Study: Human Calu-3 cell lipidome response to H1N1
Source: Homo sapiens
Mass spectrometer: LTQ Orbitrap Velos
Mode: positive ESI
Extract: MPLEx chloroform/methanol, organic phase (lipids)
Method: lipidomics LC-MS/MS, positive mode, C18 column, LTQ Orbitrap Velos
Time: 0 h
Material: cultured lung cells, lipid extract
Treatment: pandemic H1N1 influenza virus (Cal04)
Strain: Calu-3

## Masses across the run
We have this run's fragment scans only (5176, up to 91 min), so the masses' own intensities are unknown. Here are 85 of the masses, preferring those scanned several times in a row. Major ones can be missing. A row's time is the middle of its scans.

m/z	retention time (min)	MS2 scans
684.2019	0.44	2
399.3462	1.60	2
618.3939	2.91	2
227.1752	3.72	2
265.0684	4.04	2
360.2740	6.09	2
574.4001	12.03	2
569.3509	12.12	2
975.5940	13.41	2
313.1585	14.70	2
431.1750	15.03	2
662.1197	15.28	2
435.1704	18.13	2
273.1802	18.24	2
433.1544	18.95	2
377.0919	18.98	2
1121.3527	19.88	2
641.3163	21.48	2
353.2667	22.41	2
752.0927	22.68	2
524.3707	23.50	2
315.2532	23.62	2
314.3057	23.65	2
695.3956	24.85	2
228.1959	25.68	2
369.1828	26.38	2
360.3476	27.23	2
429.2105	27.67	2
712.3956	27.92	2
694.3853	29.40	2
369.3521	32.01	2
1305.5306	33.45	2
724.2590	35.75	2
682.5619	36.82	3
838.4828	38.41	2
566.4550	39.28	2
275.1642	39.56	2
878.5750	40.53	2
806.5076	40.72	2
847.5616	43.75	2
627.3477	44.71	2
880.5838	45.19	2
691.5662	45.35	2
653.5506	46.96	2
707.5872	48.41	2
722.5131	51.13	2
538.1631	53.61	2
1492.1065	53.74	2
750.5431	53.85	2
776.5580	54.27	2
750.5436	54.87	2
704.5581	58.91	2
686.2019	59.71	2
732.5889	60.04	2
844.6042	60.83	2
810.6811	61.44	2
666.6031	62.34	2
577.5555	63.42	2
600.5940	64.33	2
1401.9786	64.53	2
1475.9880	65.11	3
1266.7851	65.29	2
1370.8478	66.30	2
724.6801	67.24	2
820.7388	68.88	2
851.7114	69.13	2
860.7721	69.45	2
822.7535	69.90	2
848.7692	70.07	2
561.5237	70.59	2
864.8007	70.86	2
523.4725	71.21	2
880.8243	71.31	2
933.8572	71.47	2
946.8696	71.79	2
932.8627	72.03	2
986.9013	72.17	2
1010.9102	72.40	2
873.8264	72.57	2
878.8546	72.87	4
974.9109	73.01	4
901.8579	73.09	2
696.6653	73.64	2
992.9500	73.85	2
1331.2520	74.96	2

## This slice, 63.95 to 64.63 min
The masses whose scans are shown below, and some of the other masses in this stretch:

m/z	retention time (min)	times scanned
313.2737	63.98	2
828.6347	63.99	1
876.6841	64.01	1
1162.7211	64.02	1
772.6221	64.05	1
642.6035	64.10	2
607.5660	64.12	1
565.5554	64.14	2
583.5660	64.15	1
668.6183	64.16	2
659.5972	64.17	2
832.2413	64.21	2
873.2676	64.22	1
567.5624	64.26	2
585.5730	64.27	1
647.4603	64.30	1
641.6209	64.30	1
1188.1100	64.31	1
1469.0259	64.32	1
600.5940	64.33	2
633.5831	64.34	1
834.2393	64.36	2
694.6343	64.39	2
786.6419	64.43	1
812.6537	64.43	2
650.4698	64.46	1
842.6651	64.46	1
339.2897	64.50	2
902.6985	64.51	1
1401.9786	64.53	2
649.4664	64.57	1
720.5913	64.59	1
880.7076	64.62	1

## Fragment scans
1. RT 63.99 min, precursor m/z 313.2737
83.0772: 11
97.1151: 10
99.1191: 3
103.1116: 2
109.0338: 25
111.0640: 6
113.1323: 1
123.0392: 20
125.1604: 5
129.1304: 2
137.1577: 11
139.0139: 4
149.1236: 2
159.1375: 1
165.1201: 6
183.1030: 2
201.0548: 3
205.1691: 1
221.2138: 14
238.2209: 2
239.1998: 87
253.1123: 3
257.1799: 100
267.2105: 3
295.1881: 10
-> Composition C19H37O3+; not identified further. This scan alone may not settle the call.

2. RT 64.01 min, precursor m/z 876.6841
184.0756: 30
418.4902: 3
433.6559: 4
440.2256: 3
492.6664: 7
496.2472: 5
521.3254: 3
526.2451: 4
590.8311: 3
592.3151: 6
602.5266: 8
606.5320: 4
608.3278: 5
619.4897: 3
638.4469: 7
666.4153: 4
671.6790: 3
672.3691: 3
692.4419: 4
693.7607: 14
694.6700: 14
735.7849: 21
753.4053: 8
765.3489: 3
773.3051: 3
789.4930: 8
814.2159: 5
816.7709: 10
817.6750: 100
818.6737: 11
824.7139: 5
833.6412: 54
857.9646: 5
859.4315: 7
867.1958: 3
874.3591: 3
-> Best ion formula, uncertain: C52H95NO7P+.

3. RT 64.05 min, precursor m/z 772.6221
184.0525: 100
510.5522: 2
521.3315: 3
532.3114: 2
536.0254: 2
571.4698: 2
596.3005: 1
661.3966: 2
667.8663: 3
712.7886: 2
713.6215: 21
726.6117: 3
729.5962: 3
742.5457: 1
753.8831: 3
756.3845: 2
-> Likely the lipid PC O-36:2 (C44H86NO7P, [M+H]+). Confidence 0.72.
Annotated peaks: 713.6215: C43H86O5P+ loss of CHNO2

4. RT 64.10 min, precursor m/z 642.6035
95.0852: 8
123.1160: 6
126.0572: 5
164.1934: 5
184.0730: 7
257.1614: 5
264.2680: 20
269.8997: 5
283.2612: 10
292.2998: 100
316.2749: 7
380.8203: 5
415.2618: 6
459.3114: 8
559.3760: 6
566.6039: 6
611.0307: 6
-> Best ion formula, uncertain: C39H80NO5+. Confidence 0.74.
Annotated peaks: 95.0852: C7H11+; 123.1160: C9H15+; 264.2680: C18H34N+; 292.2998: C20H38N+

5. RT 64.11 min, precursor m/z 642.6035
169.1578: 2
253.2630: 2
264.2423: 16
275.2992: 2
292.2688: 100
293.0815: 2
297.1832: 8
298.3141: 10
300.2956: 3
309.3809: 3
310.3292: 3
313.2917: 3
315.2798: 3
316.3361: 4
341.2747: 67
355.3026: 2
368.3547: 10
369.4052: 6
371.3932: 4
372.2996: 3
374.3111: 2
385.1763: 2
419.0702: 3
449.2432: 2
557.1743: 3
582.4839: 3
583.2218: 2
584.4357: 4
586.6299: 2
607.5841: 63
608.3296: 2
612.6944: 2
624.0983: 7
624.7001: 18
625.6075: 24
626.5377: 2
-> Best ion formula, uncertain: C39H80NO5+.

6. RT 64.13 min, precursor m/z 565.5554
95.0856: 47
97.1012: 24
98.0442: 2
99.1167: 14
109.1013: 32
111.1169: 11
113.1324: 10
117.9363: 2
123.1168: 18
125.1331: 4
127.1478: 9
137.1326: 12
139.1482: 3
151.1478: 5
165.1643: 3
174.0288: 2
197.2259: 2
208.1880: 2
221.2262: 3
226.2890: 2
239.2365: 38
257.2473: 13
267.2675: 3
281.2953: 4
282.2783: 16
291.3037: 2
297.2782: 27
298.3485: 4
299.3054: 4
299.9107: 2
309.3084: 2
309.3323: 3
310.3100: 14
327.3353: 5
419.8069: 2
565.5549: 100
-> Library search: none. Formula candidates: C37H73O3+, score 0.78. Top candidate: [M+H]+ of C37H72O3. If C37H73O3+: assigned product ions: 297.2782 C19H37O2+, 291.3037 C21H39+, 267.2675 C18H35O+, 257.2473 C16H33O2+, 239.2365 C16H31O+, 221.2262 C16H29+, 197.2259 C14H29+, 165.1643 C12H21+, 151.1478 C11H19+, 139.1482 C10H19+, 137.1326 C10H17+, 127.1478 C9H19+, 125.1331 C9H17+, 123.1168 C9H15+, 113.1324 C8H17+, 111.1169 C8H15+, 109.1013 C8H13+, 99.1167 C7H15+, 97.1012 C7H13+, 95.0856 C7H11+.

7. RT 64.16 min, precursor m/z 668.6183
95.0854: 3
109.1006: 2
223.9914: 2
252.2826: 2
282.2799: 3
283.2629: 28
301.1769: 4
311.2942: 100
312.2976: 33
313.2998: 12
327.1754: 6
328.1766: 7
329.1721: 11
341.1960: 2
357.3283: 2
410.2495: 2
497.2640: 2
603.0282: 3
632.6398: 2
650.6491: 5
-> Best ion formula, uncertain: C41H82NO5+.
Annotated peaks: 283.2629: C18H35O2+; 311.2942: C20H39O2+

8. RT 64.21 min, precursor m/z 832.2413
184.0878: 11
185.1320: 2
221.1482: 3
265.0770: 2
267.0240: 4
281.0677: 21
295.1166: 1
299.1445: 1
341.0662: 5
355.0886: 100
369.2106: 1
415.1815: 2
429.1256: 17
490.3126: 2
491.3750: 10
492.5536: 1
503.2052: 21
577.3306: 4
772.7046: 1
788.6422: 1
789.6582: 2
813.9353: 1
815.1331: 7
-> Reads as siloxane background ion. This scan alone may not settle the call. Confidence 0.93.

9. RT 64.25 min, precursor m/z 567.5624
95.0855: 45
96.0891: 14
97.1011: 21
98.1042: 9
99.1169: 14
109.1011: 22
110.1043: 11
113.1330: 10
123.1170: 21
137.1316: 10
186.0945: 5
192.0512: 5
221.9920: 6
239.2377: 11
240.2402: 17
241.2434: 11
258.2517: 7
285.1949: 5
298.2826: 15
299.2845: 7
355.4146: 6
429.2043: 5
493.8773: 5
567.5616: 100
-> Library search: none. Formula candidates: C39H71N2+, score 0.09. By mass alone: 123.1170 C9H15+, 113.1330 C8H17+, 109.1011 C8H13+, 99.1169 C7H15+, 97.1011 C7H13+, 95.0855 C7H11+.

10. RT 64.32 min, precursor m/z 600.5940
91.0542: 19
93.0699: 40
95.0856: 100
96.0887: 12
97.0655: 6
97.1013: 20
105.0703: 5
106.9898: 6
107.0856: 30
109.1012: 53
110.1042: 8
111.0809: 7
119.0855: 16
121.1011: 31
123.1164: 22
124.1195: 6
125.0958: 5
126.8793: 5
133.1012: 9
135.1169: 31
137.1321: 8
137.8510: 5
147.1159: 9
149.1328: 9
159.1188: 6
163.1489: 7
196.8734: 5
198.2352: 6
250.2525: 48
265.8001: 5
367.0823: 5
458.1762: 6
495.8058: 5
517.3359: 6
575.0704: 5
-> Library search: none. Formula candidates: C37H78NO4+, score 0.62. Top candidate: [M+NH4]+ of C37H74O4. If C37H78NO4+: fragment formulas: 250.2525 C17H32N+, 163.1489 C12H19+, 149.1328 C11H17+, 147.1159 C11H15+, 137.1321 C10H17+, 135.1169 C10H15+, 133.1012 C10H13+, 125.0958 C8H13O+, 123.1164 C9H15+, 121.1011 C9H13+, 119.0855 C9H11+, 111.0809 C7H11O+, 109.1012 C8H13+, 107.0856 C8H11+, 105.0703 C8H9+, 97.1013 C7H13+, 97.0655 C6H9O+, 95.0856 C7H11+, 93.0699 C7H9+, 91.0542 C7H7+.

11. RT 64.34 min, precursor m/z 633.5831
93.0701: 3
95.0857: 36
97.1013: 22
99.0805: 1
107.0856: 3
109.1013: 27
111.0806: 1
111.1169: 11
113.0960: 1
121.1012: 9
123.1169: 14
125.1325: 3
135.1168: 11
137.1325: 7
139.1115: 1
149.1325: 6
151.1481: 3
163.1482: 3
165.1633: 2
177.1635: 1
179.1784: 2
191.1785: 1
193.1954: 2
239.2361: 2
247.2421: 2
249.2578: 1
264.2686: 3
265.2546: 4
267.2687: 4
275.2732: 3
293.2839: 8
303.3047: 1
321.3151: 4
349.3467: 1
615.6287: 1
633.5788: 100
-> Best ion formula, uncertain: C41H77O4+. Confidence 0.81.
Annotated peaks: 93.0701: C7H9+; 95.0857: C7H11+; 97.1013: C7H13+; 107.0856: C8H11+; 109.1013: C8H13+; 111.1169: C8H15+; 121.1012: C9H13+; 123.1169: C9H15+; 125.1325: C9H17+; 135.1168: C10H15+; 137.1325: C10H17+; 149.1325: C11H17+; 151.1481: C11H19+; 163.1482: C12H19+; 165.1633: C12H21+; 179.1784: C13H23+; 193.1954: C14H25+; 239.2361: C16H31O+; 247.2421: C18H31+; 267.2687: C18H35O+; 275.2732: C20H35+; 293.2839: C20H37O+; 321.3151: C22H41O+; 633.5788: C41H77O4+ precursor

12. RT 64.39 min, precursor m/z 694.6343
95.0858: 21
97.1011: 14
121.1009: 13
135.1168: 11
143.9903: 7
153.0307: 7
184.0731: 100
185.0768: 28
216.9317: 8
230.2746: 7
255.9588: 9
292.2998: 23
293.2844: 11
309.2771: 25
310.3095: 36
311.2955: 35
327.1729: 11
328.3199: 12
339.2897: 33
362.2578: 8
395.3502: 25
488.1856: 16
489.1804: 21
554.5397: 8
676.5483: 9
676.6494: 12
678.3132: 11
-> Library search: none. Formula: undetermined. By mass alone: 135.1168 C10H15+, 121.1009 C9H13+, 97.1011 C7H13+, 95.0858 C7H11+.

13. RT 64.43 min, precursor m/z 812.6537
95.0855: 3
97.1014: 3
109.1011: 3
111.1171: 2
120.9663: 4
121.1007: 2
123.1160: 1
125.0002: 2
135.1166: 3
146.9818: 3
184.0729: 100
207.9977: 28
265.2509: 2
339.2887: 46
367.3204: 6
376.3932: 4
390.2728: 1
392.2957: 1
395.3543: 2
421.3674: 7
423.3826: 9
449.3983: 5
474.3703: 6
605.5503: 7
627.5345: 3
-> C47H91NO7P+; most likely C47H90NO7P as [M+H]+. No structure assigned. Confidence 0.79. Likely class: Glycerophospholipids.
Annotated peaks: 184.0729: C5H15NO4P+; 339.2887: C21H39O3+; 367.3204: C23H43O3+; 376.3932: C26H50N+; 421.3674: C27H49O3+; 423.3826: C27H51O3+; 449.3983: C29H53O3+; 474.3703: C26H53NO4P+; 605.5503: C39H73O4+

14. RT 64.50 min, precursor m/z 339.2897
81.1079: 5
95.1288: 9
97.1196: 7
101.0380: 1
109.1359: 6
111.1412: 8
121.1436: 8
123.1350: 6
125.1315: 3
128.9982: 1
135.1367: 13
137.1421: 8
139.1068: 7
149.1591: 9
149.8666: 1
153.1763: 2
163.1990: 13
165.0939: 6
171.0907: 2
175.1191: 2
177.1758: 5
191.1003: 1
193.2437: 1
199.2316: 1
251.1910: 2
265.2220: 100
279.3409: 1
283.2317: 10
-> Composition C21H39O3+; not identified further. This scan alone may not settle the call.

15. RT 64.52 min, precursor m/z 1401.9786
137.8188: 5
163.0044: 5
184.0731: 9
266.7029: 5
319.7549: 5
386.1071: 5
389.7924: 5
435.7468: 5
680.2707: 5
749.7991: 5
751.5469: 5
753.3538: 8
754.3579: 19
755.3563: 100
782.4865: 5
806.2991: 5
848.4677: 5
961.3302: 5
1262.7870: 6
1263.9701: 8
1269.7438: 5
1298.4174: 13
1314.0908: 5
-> Best ion formula, uncertain: C77H143O17P2+. Another ion of the same compound would help confirm this. Some main peaks are unassigned, so the spectrum may be mixed.

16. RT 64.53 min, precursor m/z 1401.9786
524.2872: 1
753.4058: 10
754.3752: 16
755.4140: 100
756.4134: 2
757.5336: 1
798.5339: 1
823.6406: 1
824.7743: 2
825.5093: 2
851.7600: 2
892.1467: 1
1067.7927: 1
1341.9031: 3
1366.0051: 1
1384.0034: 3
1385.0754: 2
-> Best ion formula, uncertain: C77H143O17P2+. Another ion of the same compound would help confirm this. Some main peaks are unassigned, so the spectrum may be mixed.

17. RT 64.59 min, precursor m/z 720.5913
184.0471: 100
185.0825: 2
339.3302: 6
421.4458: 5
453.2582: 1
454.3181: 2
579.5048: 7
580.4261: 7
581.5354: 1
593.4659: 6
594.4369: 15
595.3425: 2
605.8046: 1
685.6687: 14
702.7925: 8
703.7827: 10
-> Best ion formula, uncertain: C40H83NO7P+. Some main peaks are unassigned, so the spectrum may be mixed.

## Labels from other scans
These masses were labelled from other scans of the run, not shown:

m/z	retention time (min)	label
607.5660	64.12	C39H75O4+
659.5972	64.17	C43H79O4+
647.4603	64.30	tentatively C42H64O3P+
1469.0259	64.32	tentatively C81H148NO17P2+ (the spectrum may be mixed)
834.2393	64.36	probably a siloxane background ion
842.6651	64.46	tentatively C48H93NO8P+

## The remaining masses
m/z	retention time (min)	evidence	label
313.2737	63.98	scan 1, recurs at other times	probably C19H37O3+ (perhaps background, or a peak's tail)
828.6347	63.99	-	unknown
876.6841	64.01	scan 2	tentatively C52H95NO7P+
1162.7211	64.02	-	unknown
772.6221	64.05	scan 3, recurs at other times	likely PC O-36:2, C44H86NO7P [M+H]+ (perhaps background, or a peak's tail)
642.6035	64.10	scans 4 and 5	tentatively C39H80NO5+
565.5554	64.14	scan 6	unknown
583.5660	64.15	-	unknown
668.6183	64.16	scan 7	tentatively C41H82NO5+
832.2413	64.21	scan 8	probably a siloxane background ion
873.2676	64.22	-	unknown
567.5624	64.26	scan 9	unknown
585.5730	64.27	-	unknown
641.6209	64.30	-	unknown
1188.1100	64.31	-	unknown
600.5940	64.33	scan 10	unknown
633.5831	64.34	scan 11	tentatively C41H77O4+
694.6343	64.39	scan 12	unknown
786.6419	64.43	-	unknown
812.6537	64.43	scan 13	probably C47H90NO7P [M+H]+
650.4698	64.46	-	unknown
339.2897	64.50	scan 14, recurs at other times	probably C21H39O3+ (perhaps background, or a peak's tail)
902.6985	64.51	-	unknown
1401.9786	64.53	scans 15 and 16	tentatively C77H143O17P2+ (the spectrum may be mixed)
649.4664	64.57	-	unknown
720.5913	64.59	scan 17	tentatively C40H83NO7P+ (the spectrum may be mixed)
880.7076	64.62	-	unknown